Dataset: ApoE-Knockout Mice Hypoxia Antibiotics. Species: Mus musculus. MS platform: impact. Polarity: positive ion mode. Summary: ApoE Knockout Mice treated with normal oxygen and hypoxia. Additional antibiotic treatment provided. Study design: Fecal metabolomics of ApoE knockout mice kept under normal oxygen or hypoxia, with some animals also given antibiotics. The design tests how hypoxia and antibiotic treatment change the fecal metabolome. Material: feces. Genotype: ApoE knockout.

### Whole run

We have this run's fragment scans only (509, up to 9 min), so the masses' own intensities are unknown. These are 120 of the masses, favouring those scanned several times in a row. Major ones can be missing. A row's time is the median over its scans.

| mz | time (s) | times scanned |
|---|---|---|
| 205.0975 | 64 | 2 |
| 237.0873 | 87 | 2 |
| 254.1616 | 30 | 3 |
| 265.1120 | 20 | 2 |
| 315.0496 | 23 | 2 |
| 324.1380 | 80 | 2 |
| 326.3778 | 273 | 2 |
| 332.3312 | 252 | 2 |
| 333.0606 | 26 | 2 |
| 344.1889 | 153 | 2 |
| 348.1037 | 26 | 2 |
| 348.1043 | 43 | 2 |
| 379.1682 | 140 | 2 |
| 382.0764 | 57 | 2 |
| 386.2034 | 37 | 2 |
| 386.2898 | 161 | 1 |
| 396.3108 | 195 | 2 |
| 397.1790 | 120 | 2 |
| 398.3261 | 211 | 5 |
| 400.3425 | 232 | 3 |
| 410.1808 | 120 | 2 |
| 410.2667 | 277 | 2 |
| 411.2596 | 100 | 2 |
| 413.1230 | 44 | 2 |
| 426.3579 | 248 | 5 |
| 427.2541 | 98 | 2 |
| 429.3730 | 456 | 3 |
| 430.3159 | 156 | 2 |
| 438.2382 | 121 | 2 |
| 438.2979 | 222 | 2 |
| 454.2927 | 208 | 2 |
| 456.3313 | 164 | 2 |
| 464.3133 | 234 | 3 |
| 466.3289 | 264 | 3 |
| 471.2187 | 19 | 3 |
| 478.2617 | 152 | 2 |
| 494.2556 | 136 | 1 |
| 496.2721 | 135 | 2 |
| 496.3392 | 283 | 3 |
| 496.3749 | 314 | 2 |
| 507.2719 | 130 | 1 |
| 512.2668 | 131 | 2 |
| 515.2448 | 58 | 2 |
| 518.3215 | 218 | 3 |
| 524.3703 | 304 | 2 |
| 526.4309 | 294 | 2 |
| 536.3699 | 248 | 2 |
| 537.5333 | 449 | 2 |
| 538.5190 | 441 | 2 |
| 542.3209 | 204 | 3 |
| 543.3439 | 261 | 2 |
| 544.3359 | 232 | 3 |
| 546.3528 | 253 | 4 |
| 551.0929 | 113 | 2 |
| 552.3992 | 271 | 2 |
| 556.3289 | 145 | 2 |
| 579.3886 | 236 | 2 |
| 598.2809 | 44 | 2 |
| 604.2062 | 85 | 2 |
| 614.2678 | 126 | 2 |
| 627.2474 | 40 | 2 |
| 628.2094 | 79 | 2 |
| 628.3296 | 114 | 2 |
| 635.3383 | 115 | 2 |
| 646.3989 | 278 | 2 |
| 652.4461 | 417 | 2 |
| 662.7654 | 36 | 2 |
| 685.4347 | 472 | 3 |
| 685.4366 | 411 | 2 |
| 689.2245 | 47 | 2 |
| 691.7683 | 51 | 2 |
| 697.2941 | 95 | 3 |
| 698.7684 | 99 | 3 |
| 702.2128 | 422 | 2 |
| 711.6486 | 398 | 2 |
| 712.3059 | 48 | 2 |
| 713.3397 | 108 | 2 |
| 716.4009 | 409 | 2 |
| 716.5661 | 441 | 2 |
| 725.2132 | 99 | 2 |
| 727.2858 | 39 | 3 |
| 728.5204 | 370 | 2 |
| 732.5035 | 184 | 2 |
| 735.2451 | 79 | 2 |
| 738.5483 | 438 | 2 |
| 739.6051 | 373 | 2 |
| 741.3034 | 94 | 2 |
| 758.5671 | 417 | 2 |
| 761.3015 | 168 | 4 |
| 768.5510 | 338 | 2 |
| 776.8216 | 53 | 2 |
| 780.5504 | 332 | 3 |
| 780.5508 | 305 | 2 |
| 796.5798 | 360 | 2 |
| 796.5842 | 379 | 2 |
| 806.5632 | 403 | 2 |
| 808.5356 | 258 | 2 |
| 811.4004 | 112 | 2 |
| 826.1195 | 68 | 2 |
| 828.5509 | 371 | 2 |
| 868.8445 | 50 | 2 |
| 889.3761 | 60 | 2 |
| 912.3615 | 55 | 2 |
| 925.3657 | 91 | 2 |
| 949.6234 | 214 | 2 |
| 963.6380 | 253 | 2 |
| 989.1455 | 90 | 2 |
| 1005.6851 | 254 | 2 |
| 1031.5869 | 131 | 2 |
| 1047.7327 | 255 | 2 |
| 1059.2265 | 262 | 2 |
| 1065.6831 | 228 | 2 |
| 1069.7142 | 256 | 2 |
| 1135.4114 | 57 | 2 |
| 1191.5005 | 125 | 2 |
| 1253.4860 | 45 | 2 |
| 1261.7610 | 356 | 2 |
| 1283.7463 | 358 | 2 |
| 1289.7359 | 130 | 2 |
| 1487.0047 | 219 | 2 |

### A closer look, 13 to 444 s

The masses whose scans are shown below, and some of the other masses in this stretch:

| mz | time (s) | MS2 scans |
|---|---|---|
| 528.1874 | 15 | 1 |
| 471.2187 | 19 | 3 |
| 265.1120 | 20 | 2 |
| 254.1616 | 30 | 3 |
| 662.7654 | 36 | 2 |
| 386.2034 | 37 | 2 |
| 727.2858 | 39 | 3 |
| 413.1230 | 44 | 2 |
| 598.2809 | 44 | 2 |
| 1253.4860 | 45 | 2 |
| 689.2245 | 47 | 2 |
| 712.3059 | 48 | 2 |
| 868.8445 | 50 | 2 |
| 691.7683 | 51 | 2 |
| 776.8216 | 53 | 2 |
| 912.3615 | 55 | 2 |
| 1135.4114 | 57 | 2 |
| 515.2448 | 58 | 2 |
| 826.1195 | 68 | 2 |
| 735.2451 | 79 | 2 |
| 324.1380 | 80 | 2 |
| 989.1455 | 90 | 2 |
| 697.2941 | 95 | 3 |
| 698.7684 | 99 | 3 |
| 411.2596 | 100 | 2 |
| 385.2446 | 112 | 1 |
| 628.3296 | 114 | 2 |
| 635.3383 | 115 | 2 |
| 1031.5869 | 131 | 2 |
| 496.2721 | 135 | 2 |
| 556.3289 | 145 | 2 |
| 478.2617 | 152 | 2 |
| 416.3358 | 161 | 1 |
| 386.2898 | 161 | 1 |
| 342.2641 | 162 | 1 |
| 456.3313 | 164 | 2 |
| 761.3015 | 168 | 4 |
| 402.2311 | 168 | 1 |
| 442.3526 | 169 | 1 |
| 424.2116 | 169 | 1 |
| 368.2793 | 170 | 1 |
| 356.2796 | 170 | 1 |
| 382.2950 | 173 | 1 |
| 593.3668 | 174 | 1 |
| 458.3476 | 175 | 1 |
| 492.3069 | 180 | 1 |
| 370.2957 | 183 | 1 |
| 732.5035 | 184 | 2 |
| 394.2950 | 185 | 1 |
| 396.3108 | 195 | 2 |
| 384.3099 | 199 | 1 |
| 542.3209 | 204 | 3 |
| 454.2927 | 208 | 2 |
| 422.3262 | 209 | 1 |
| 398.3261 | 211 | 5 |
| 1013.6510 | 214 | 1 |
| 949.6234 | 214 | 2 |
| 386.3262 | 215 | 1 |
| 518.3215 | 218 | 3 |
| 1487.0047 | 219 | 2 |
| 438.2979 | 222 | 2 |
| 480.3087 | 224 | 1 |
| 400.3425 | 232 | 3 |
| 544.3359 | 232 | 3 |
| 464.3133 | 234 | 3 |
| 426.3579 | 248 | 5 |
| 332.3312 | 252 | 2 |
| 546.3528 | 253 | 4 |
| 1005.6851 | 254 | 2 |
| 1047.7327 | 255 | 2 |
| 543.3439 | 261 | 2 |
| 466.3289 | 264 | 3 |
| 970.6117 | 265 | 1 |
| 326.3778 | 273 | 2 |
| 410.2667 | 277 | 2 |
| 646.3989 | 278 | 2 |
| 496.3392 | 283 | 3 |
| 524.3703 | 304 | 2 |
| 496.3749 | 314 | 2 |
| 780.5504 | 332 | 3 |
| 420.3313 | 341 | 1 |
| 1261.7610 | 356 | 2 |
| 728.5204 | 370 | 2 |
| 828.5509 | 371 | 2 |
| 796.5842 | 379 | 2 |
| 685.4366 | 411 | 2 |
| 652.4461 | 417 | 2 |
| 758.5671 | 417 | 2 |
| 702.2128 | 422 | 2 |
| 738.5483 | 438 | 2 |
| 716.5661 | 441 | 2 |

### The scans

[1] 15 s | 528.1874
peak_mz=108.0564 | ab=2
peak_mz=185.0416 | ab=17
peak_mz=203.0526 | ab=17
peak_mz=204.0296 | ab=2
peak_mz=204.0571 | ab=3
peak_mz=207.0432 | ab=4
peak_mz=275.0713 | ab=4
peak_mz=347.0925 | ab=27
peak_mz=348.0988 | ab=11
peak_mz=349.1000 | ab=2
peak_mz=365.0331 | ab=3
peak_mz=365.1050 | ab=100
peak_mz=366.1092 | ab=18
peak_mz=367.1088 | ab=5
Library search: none. Tentative formulas, best first: C24H34NO10S+, score 0.09.

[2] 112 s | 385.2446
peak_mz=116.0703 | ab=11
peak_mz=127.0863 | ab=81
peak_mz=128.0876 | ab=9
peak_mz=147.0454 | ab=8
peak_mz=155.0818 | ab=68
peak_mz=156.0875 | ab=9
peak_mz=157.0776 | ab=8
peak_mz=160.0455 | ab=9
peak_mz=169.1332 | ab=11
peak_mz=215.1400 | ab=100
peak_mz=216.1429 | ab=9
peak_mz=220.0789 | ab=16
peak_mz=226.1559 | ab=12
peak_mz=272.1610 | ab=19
Ion formula probably C18H33N4O5+.
Annotated peaks:
- 272.1610 C12H22N3O4+
- 226.1559 C11H20N3O2+
- 215.1400 C10H19N2O3+
- 169.1332 C9H17N2O+
- 157.0776 C10H9N2+
- 155.0818 C7H11N2O2+
- 147.0454 C9H7O2+
- 127.0863 C6H11N2O+
- 116.0703 C5H10NO2+

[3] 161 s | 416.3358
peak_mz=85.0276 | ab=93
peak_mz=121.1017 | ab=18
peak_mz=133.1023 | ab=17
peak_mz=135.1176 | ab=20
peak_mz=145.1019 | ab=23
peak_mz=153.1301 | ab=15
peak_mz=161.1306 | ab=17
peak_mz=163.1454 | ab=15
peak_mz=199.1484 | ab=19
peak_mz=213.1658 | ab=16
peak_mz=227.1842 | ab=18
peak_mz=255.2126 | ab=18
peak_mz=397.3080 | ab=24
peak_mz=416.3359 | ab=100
acylcarnitine; CAR 16:0;O; C23H45NO5; [M+H]+.
Annotated peaks:
- 416.3359 precursor
- 213.1658 C16H21+
- 199.1484 C15H19+
- 145.1019 C11H13+
- 135.1176 C10H15+
- 133.1023 C10H13+
- 121.1017 C9H13+
- 85.0276 C4H5O2+

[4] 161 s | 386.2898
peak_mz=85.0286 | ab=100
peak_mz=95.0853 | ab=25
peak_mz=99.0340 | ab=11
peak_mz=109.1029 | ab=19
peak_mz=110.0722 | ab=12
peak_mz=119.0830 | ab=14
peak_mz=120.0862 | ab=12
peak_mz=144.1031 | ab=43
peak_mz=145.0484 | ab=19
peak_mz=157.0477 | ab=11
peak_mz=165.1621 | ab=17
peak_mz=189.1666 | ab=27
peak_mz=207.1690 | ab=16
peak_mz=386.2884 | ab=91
Fragments are those of a acylcarnitine. Mass fits CAR 14:1;O, C21H39NO5, as [M+H]+.
Annotated peaks:
- 386.2884 precursor
- 145.0484 C6H9O4+
- 144.1031 C7H14NO2+
- 109.1029 C8H13+
- 95.0853 C7H11+
- 85.0286 C4H5O2+

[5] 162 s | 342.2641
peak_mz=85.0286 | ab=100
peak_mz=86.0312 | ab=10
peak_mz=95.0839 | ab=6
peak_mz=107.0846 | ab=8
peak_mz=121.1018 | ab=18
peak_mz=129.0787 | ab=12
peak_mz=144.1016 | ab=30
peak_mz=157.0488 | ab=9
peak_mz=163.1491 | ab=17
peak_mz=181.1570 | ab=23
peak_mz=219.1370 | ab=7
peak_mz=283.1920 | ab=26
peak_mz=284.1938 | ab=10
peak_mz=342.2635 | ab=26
[M+H]+ of CAR 12:1, C19H35NO4 (rule-based lipid annotation).
Annotated peaks:
- 342.2635 precursor
- 283.1920 C16H27O4+
- 181.1570 C12H21O+
- 163.1491 C12H19+
- 157.0488 C7H9O4+
- 144.1016 C7H14NO2+
- 121.1018 C9H13+
- 107.0846 C8H11+
- 95.0839 C7H11+
- 85.0286 C4H5O2+

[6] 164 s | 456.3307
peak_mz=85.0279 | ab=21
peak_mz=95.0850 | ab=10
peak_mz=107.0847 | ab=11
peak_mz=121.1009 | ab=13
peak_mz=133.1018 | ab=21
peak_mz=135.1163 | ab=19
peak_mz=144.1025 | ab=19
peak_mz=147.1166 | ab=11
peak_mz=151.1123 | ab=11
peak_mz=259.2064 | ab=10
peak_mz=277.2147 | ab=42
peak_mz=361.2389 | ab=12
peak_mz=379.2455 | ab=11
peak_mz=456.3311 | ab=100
Fragments are those of a acylcarnitine. Mass fits CAR 18:2;O2, C25H45NO6, as [M+H]+.
Annotated peaks:
- 456.3311 precursor
- 379.2455 C22H35O5+
- 361.2389 C22H33O4+
- 277.2147 C18H29O2+
- 151.1123 C10H15O+
- 147.1166 C11H15+
- 144.1025 C7H14NO2+
- 135.1163 C10H15+
- 133.1018 C10H13+
- 121.1009 C9H13+
- 107.0847 C8H11+
- 95.0850 C7H11+
- 85.0279 C4H5O2+

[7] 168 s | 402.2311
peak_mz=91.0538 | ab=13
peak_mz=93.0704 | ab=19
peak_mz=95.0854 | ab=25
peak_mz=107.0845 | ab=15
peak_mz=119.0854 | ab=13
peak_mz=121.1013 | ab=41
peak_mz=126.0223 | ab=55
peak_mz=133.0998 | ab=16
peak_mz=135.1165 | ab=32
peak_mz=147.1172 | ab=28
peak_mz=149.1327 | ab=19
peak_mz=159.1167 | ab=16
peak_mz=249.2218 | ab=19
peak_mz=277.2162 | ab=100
Tentatively the lipid FA 18:3;O amide of taurine (C20H35NO5S, [M+H]+).
Annotated peaks:
- 277.2162 C18H29O2+
- 249.2218 C17H29O+
- 159.1167 C12H15+
- 149.1327 C11H17+
- 147.1172 C11H15+
- 135.1165 C10H15+
- 133.0998 C10H13+
- 126.0223 C2H8NO3S+
- 121.1013 C9H13+
- 119.0854 C9H11+
- 107.0845 C8H11+
- 95.0854 C7H11+
- 93.0704 C7H9+
- 91.0538 C7H7+

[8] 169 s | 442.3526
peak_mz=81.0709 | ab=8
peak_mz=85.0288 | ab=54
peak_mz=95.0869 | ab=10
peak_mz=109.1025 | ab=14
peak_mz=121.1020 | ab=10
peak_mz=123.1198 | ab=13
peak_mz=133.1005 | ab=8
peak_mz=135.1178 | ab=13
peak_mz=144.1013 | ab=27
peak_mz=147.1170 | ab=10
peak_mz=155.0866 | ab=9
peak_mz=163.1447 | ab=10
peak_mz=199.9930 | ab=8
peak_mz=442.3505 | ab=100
acylcarnitine; CAR 18:1;O; C25H47NO5; [M+H]+.
Annotated peaks:
- 442.3505 precursor
- 155.0866 C12H11+
- 147.1170 C11H15+
- 144.1013 C7H14NO2+
- 135.1178 C10H15+
- 133.1005 C10H13+
- 121.1020 C9H13+
- 109.1025 C8H13+
- 95.0869 C7H11+
- 85.0288 C4H5O2+
- 81.0709 C6H9+

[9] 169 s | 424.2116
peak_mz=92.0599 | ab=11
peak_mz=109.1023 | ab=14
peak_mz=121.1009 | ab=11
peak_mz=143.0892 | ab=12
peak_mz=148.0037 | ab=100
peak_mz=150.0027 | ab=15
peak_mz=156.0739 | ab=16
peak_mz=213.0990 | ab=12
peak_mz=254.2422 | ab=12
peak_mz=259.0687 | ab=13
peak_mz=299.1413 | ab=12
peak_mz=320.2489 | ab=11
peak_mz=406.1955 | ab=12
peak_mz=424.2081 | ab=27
Appears at about the same time as scan 7, and together they fit one molecule, C20H35NO5S, as [M+H]+ there and [M+Na]+ here. Tentatively the lipid FA 18:3;O amide of taurine (C20H35NO5S, [M+Na]+). This ion alone may not settle the call.
Annotated peaks:
- 424.2081 precursor
- 150.0027 C7H4NOS+
- 143.0892 C8H15S+
- 121.1009 C9H13+
- 109.1023 C8H13+

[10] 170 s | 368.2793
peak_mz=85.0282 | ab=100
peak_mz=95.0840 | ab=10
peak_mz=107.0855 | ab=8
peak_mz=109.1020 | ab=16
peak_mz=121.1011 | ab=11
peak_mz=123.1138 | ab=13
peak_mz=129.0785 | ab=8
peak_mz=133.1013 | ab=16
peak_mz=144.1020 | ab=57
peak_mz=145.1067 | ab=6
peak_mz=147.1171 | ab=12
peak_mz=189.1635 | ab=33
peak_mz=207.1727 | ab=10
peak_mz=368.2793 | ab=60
[M+H]+ of CAR 14:2, C21H37NO4 (rule-based lipid annotation).
Annotated peaks:
- 368.2793 precursor
- 207.1727 C14H23O+
- 189.1635 C14H21+
- 147.1171 C11H15+
- 144.1020 C7H14NO2+
- 133.1013 C10H13+
- 121.1011 C9H13+
- 109.1020 C8H13+
- 107.0855 C8H11+
- 95.0840 C7H11+
- 85.0282 C4H5O2+

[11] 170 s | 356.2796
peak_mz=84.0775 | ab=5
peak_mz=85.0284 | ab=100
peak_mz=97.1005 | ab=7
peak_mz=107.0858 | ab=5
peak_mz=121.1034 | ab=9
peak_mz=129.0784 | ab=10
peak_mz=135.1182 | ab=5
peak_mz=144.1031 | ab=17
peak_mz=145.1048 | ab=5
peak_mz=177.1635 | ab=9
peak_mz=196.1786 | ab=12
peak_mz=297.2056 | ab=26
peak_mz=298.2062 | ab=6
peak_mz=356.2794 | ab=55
acylcarnitine; CAR 13:1; C20H37NO4; [M+H]+. The chain is known only by its carbons and double bonds.
Annotated peaks:
- 356.2794 precursor
- 297.2056 C17H29O4+
- 177.1635 C13H21+
- 144.1031 C7H14NO2+
- 135.1182 C10H15+
- 107.0858 C8H11+
- 97.1005 C7H13+
- 85.0284 C4H5O2+

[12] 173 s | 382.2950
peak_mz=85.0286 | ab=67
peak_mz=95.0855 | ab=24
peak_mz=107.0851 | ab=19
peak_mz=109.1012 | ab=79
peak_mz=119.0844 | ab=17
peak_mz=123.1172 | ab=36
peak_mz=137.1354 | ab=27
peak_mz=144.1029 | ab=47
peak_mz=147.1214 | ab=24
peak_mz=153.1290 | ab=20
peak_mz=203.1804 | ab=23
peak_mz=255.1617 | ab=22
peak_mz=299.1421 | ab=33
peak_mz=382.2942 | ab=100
The ion is C22H40NO4+.
Annotated peaks:
- 382.2942 precursor
- 255.1617 C14H23O4+
- 203.1804 C15H23+
- 153.1290 C10H17O+
- 144.1029 C7H14NO2+
- 123.1172 C9H15+
- 119.0844 C9H11+
- 109.1012 C8H13+
- 107.0851 C8H11+
- 95.0855 C7H11+
- 85.0286 C4H5O2+

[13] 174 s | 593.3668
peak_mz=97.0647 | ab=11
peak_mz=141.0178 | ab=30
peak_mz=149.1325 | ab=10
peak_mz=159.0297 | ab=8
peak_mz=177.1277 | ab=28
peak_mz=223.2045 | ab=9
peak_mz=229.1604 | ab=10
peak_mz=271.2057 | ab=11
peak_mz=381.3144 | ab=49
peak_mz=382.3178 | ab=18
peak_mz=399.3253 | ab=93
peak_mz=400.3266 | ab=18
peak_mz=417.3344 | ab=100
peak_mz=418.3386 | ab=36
Ion C33H53O9+, likely [M+H]+ of C33H52O9; structure open. Likely class: Steroids and steroid derivatives.
Annotated peaks:
- 417.3344 C27H45O3+
- 399.3253 C27H43O2+
- 381.3144 C27H41O+
- 271.2057 C19H27O+
- 229.1604 C16H21O+
- 223.2045 C15H27O+
- 177.1277 C12H17O+
- 159.0297 C6H7O5+
- 149.1325 C11H17+
- 141.0178 C6H5O4+
- 97.0647 C6H9O+

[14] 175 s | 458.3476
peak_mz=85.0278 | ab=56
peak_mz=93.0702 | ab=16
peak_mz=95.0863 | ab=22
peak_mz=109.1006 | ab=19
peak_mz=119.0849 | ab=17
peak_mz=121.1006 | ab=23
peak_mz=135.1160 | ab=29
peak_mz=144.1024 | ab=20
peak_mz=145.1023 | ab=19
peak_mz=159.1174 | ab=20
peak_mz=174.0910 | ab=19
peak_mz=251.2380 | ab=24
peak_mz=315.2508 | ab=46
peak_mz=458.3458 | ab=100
Lipid: CAR 18:1;O2 (C25H47NO6, [M+H]+). The places of the oxygens and of any double bond are not determined.
Annotated peaks:
- 458.3458 precursor
- 315.2508 C18H35O4+
- 251.2380 C17H31O+
- 174.0910 C11H12NO+
- 159.1174 C12H15+
- 145.1023 C11H13+
- 144.1024 C7H14NO2+
- 135.1160 C10H15+
- 121.1006 C9H13+
- 119.0849 C9H11+
- 109.1006 C8H13+
- 95.0863 C7H11+
- 93.0702 C7H9+
- 85.0278 C4H5O2+

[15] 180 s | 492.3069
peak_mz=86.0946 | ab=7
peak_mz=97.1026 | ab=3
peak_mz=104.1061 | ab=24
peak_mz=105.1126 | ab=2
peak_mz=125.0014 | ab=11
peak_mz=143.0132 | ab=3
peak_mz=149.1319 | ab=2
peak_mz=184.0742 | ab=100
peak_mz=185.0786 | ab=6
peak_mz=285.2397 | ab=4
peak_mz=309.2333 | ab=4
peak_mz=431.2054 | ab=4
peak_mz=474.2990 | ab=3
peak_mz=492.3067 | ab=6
Level 3: LPC 16:2 | C24H46NO7P | [M+H]+.
Annotated peaks:
- 492.3067 precursor
- 285.2397 C17H33O3+
- 125.0014 C2H6O4P+
- 104.1061 C5H14NO+

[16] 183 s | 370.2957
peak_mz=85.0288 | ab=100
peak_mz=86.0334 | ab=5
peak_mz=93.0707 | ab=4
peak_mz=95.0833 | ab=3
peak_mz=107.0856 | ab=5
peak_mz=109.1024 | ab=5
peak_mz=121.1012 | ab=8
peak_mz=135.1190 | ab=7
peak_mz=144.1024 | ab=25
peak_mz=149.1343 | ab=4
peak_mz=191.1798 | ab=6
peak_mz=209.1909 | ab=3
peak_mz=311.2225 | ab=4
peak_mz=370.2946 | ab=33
Lipid: CAR 14:1 (C21H39NO4, [M+H]+).
Annotated peaks:
- 370.2946 precursor
- 311.2225 C18H31O4+
- 191.1798 C14H23+
- 149.1343 C11H17+
- 144.1024 C7H14NO2+
- 121.1012 C9H13+
- 109.1024 C8H13+
- 107.0856 C8H11+
- 93.0707 C7H9+
- 85.0288 C4H5O2+

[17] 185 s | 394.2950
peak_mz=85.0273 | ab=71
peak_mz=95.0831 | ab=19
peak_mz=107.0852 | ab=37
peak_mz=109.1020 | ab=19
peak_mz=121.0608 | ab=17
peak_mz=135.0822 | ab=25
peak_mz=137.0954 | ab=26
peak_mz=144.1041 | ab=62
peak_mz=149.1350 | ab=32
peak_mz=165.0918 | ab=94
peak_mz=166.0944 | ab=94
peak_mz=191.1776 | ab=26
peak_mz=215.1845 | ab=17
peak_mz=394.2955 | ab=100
The ion is C23H40NO4+.
Annotated peaks:
- 394.2955 precursor
- 191.1776 C14H23+
- 165.0918 C10H13O2+
- 137.0954 C9H13O+
- 135.0822 C9H11O+
- 109.1020 C8H13+
- 107.0852 C8H11+
- 85.0273 C4H5O2+

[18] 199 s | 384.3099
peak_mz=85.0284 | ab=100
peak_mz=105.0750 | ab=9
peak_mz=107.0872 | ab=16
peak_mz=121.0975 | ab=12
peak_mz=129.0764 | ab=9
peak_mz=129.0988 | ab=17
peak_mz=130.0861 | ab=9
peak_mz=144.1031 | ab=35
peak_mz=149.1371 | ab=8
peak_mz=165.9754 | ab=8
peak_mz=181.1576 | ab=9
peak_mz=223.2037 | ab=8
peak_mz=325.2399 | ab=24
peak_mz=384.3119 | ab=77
Level 3: CAR 15:1 | C22H41NO4 | [M+H]+. Double-bond position and branching are not determined.
Annotated peaks:
- 384.3119 precursor
- 325.2399 C19H33O4+
- 223.2037 C15H27O+
- 181.1576 C12H21O+
- 144.1031 C7H14NO2+
- 130.0861 C6H12NO2+
- 107.0872 C8H11+
- 85.0284 C4H5O2+

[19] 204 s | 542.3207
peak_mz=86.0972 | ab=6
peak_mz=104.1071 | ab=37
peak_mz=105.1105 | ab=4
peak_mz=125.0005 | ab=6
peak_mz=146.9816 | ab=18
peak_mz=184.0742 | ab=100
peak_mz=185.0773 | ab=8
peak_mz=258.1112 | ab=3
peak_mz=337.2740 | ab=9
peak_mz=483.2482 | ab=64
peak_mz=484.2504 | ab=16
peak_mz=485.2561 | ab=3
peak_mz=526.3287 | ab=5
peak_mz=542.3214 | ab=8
The ion is C26H50NNaO7P+.
Annotated peaks:
- 542.3214 precursor
- 483.2482 C23H41NaO7P+
- 146.9816 C2H5NaO4P+
- 104.1071 C5H14NO+
- 86.0972 C5H12N+

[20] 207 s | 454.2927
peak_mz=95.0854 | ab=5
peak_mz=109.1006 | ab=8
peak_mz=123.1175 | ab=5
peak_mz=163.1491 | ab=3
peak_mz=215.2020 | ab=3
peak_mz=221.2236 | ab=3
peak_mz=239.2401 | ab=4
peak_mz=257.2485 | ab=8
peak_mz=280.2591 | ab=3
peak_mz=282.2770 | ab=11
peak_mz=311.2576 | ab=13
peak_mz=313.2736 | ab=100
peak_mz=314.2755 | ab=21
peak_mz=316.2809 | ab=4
Lipid: LPE 16:0 (C21H44NO7P, [M+H]+).
Annotated peaks:
- 313.2736 C19H37O3+
- 311.2576 C19H35O3+
- 282.2770 C18H36NO+
- 257.2485 C16H33O2+
- 123.1175 C9H15+
- 109.1006 C8H13+
- 95.0854 C7H11+

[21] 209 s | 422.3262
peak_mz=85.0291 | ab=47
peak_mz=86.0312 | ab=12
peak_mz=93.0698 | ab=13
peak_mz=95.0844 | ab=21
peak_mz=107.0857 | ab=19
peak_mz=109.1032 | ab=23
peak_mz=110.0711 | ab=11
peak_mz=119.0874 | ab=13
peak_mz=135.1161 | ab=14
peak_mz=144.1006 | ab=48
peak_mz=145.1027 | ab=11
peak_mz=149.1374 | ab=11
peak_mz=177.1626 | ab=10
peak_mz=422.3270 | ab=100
CAR 18:3, C25H43NO4, [M+H]+; acylcarnitine by its class-specific fragments. Double-bond position and branching are not determined.
Annotated peaks:
- 422.3270 precursor
- 177.1626 C13H21+
- 144.1006 C7H14NO2+
- 135.1161 C10H15+
- 107.0857 C8H11+
- 95.0844 C7H11+
- 93.0698 C7H9+
- 85.0291 C4H5O2+

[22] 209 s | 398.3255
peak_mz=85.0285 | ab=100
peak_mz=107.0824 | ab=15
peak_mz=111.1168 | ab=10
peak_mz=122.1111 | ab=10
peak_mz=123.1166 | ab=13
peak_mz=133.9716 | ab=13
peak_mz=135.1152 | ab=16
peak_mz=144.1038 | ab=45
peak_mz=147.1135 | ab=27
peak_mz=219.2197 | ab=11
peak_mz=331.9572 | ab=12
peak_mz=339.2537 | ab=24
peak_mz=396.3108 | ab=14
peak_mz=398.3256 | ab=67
Level 3: CAR 16:1 | C23H43NO4 | [M+H]+. The chain is known only by its carbons and double bonds.
Annotated peaks:
- 398.3256 precursor
- 339.2537 C20H35O4+
- 144.1038 C7H14NO2+
- 123.1166 C9H15+
- 111.1168 C8H15+
- 85.0285 C4H5O2+

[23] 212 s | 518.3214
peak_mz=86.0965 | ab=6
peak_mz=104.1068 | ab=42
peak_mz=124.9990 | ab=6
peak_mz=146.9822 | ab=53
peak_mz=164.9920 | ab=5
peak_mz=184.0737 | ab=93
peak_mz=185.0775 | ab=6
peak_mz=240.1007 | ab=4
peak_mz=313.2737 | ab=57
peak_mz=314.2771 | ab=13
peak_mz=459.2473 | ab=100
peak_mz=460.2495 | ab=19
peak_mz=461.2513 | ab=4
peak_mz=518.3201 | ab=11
[M+Na]+ of C24H50NO7P. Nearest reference: LPC 16:0; the fit is partial. The spectrum gives chain length, not branching or attachment site. (lysophosphatidylcholine).
Annotated peaks:
- 518.3201 precursor
- 459.2473 C21H41NaO7P+
- 313.2737 C19H37O3+
- 146.9822 C2H5NaO4P+
- 104.1068 C5H14NO+
- 86.0965 C5H12N+

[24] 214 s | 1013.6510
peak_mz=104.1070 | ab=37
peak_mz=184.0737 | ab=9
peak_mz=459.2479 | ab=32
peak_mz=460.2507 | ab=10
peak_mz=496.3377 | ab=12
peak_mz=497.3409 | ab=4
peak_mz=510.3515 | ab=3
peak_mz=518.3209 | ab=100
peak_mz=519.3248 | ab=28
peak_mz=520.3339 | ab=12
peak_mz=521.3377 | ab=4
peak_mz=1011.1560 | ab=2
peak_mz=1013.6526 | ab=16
Appears at about the same time as scan 23, and the two masses fit one molecule, C24H50NO7P, as [M+Na]+ there and [2M+Na]+ here. The ion is then C48H100N2NaO14P2+.
Annotated peaks:
- 1013.6526 precursor
- 104.1070 C5H14NO+

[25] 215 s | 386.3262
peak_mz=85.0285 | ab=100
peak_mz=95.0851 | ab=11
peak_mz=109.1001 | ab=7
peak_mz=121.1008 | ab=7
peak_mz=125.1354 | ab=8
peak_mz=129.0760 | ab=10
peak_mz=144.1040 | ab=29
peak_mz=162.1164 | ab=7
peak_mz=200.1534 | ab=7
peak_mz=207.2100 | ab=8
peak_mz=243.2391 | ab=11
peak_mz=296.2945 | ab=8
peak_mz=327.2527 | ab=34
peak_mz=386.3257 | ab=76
acylcarnitine; CAR 15:0; C22H43NO4; [M+H]+. The spectrum gives chain length, not branching or attachment site.
Annotated peaks:
- 386.3257 precursor
- 327.2527 C19H35O4+
- 296.2945 C19H38NO+
- 207.2100 C15H27+
- 121.1008 C9H13+
- 109.1001 C8H13+
- 95.0851 C7H11+
- 85.0285 C4H5O2+

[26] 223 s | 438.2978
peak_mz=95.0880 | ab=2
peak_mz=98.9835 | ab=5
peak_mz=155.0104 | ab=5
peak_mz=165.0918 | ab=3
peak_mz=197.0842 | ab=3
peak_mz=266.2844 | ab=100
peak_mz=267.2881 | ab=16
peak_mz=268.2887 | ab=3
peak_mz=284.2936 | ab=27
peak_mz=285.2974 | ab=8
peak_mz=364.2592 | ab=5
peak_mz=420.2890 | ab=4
C21H44NO6P, [M+H]+: LPE O-16:1 or an isomer (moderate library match). Double-bond position and branching are not determined. Belongs to ether lysophosphatidylethanolamine.
Annotated peaks:
- 420.2890 C21H43NO5P+
- 364.2592 C18H39NO4P+
- 284.2936 C18H38NO+
- 266.2844 C18H36N+
- 155.0104 C3H8O5P+
- 98.9835 H4O4P+

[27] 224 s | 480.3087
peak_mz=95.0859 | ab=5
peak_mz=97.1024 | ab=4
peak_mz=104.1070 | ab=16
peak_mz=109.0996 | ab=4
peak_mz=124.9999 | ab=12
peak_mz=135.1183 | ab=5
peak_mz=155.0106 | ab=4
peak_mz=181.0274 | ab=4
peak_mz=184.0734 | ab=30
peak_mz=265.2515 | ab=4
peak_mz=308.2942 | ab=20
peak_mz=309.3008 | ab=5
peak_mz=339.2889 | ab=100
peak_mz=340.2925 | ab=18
The ion is C23H47NO7P+. Likely class: Glycerophospholipids.
Annotated peaks:
- 339.2889 C21H39O3+
- 308.2942 C20H38NO+
- 265.2515 C18H33O+
- 184.0734 C5H15NO4P+
- 135.1183 C10H15+
- 124.9999 C2H6O4P+
- 104.1070 C5H14NO+
- 95.0859 C7H11+

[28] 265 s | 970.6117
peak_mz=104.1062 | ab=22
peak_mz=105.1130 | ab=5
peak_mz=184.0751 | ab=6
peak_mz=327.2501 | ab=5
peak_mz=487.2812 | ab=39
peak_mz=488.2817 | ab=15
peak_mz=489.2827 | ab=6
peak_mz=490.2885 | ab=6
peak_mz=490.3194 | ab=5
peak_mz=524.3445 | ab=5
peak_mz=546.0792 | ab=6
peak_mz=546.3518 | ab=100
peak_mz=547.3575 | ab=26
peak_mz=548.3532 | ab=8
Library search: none. Formula: undetermined. Low-mass fragments fit 105.1130 C3H13N4+, 104.1062 C5H14NO+. Often a marker: 104.1062 (choline); isomers are possible.

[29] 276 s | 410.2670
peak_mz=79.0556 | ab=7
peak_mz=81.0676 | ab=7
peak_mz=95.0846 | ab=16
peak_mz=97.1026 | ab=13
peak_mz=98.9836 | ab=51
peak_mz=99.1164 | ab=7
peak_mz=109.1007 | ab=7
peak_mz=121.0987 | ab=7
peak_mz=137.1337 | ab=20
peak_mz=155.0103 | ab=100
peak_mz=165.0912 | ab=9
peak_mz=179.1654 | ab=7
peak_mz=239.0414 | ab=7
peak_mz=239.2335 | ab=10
The ion is C19H41NO6P+. This scan alone may not settle the call.
Annotated peaks:
- 165.0912 C10H13O2+
- 155.0103 C3H8O5P+
- 137.1337 C10H17+
- 109.1007 C8H13+
- 99.1164 C7H15+
- 98.9836 H4O4P+
- 97.1026 C7H13+
- 95.0846 C7H11+
- 79.0556 C6H7+

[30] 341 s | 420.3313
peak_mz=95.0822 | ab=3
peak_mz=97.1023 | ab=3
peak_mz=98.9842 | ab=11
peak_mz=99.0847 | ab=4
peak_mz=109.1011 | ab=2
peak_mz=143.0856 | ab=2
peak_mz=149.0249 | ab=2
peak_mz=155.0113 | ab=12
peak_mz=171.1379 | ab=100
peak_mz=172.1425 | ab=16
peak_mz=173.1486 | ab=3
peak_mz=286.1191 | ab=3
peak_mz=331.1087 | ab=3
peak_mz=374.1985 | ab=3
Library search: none. Tentative formulas, best first: C22H46NO6+, score 0.36.

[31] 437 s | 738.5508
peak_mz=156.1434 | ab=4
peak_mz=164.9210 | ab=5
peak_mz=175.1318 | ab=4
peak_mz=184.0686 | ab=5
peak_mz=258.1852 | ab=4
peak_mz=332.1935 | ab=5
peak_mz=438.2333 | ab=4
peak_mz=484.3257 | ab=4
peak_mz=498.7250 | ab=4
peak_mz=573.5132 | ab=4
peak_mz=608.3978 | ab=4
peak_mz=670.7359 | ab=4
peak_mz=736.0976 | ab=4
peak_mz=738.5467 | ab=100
The ion is C40H77NNaO9+. This ion alone may not settle the call.

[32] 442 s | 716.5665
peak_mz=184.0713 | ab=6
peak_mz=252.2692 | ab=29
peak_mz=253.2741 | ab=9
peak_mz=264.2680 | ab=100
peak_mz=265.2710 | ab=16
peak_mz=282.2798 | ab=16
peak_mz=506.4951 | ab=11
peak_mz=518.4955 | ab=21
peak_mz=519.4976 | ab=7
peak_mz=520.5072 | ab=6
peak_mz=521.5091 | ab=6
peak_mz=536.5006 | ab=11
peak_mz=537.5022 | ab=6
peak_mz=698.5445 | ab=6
[M+H]+ of C40H77NO9. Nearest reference: HexCer 34:1;O3; the fit is partial. Compound class: hexosylceramide.
Annotated peaks:
- 536.5006 C34H66NO3+
- 520.5072 C34H66NO2+
- 506.4951 C33H64NO2+
- 282.2798 C18H36NO+
- 264.2680 C18H34N+
- 252.2692 C17H34N+

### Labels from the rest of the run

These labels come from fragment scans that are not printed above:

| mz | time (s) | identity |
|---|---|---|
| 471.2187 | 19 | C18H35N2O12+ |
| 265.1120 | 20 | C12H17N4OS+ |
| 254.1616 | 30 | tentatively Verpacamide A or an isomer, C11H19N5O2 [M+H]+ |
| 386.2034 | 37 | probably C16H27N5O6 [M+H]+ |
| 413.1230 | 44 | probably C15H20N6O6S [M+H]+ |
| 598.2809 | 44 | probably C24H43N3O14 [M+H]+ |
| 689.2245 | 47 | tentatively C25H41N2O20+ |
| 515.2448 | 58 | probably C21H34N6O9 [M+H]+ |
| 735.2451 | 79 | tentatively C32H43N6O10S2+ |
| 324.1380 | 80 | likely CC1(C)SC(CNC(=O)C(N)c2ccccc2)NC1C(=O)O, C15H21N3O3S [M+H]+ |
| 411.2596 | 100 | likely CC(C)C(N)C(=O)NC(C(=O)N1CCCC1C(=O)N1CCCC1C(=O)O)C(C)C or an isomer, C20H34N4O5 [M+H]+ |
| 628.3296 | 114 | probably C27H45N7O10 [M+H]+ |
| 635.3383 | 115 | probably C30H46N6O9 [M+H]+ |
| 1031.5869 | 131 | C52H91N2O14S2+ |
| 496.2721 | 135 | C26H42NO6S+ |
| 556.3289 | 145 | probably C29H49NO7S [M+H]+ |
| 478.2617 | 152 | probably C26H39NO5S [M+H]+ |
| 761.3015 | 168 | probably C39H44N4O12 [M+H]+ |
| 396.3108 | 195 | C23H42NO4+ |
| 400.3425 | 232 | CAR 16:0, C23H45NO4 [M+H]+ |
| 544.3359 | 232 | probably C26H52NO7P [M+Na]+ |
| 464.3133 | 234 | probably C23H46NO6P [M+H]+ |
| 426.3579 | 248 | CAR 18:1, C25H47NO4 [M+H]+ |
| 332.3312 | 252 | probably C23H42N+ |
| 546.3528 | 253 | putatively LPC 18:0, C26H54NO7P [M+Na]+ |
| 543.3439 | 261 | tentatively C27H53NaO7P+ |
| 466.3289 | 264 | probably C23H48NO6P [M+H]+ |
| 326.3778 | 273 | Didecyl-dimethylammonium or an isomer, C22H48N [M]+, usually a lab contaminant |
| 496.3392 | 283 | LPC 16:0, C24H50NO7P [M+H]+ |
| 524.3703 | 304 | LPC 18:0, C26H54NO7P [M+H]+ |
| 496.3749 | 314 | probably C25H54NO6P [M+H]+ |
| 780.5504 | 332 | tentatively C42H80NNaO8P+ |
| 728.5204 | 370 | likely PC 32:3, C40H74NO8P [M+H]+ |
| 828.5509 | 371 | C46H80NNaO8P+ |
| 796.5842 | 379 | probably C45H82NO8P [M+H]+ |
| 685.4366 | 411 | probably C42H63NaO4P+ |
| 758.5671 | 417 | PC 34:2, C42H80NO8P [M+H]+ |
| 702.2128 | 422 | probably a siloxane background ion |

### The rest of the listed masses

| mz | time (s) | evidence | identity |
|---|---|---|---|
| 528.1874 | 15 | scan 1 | not assigned |
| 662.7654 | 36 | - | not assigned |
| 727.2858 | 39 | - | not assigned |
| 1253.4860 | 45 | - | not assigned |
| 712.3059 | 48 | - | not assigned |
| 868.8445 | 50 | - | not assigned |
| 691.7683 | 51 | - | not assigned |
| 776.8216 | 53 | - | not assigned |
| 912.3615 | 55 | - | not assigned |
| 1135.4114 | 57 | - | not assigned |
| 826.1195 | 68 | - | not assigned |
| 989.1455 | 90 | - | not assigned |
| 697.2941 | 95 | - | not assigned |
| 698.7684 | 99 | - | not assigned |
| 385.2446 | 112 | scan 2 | tentatively C18H33N4O5+ |
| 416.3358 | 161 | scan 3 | CAR 16:0;O, C23H45NO5 [M+H]+ |
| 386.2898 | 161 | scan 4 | CAR 14:1;O, C21H39NO5 [M+H]+ |
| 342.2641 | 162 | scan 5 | CAR 12:1, C19H35NO4 [M+H]+ |
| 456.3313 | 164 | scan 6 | CAR 18:2;O2, C25H45NO6 [M+H]+ |
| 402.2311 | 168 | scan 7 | tentatively FA 18:3;O amide of taurine, C20H35NO5S [M+H]+ |
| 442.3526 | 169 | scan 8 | CAR 18:1;O, C25H47NO5 [M+H]+ |
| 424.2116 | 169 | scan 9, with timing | probably [M+Na]+ of the molecule that gives 402.2311 (tentatively FA 18:3;O amide of taurine) |
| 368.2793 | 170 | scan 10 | CAR 14:2, C21H37NO4 [M+H]+ |
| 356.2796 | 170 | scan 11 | CAR 13:1, C20H37NO4 [M+H]+ |
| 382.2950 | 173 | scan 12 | C22H40NO4+ |
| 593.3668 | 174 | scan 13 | probably C33H52O9 [M+H]+ |
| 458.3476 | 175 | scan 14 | CAR 18:1;O2, C25H47NO6 [M+H]+ |
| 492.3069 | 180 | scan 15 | LPC 16:2, C24H46NO7P [M+H]+ |
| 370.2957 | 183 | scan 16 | CAR 14:1, C21H39NO4 [M+H]+ |
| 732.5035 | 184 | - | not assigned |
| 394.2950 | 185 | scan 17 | C23H40NO4+ |
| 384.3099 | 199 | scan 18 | CAR 15:1, C22H41NO4 [M+H]+ |
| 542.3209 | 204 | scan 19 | C26H50NNaO7P+ |
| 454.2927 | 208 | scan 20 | LPE 16:0, C21H44NO7P [M+H]+ |
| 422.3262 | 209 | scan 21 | CAR 18:3, C25H43NO4 [M+H]+ |
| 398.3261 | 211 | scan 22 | CAR 16:1, C23H43NO4 [M+H]+ |
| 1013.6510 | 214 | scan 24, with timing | probably [2M+Na]+ of the molecule that gives 518.3215 (tentatively LPC 16:0 or an isomer) |
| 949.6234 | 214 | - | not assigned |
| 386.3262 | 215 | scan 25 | CAR 15:0, C22H43NO4 [M+H]+ |
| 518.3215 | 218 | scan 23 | tentatively LPC 16:0 or an isomer, C24H50NO7P [M+Na]+ |
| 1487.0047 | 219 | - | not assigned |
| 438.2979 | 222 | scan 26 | tentatively LPE O-16:1 or an isomer, C21H44NO6P [M+H]+ |
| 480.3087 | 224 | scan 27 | C23H47NO7P+ |
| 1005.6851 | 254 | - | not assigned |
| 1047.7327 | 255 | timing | probably [2M+H]+ of the molecule that gives 546.3528 (putatively LPC 18:0) |
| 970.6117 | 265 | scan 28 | not assigned |
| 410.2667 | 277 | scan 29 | probably C19H41NO6P+ |
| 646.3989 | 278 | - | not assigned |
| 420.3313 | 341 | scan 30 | not assigned |
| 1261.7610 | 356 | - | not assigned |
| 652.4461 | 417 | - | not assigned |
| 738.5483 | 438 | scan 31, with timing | probably [M+Na]+ of the molecule that gives 716.5661 (tentatively HexCer 34:1;O3 or an isomer) |
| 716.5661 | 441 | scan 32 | tentatively HexCer 34:1;O3 or an isomer, C40H77NO9 [M+H]+ |

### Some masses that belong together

- At 168 s, 2 masses probably come from one molecule, tentatively FA 18:3;O amide of taurine (C20H35NO5S): 402.2311 [M+H]+ and 424.2116 [M+Na]+.
- At 218 s, 2 masses probably come from one molecule, tentatively LPC 16:0 or an isomer (C24H50NO7P): 518.3215 [M+Na]+ and 1013.6510 [2M+Na]+.
- At 253 s, 2 masses probably come from one molecule, putatively LPC 18:0 (C26H54NO7P): 546.3528 [M+Na]+ and 1047.7327 [2M+H]+.
- At 441 s, 2 masses probably come from one molecule, tentatively HexCer 34:1;O3 or an isomer (C40H77NO9): 716.5661 [M+H]+ and 738.5483 [M+Na]+.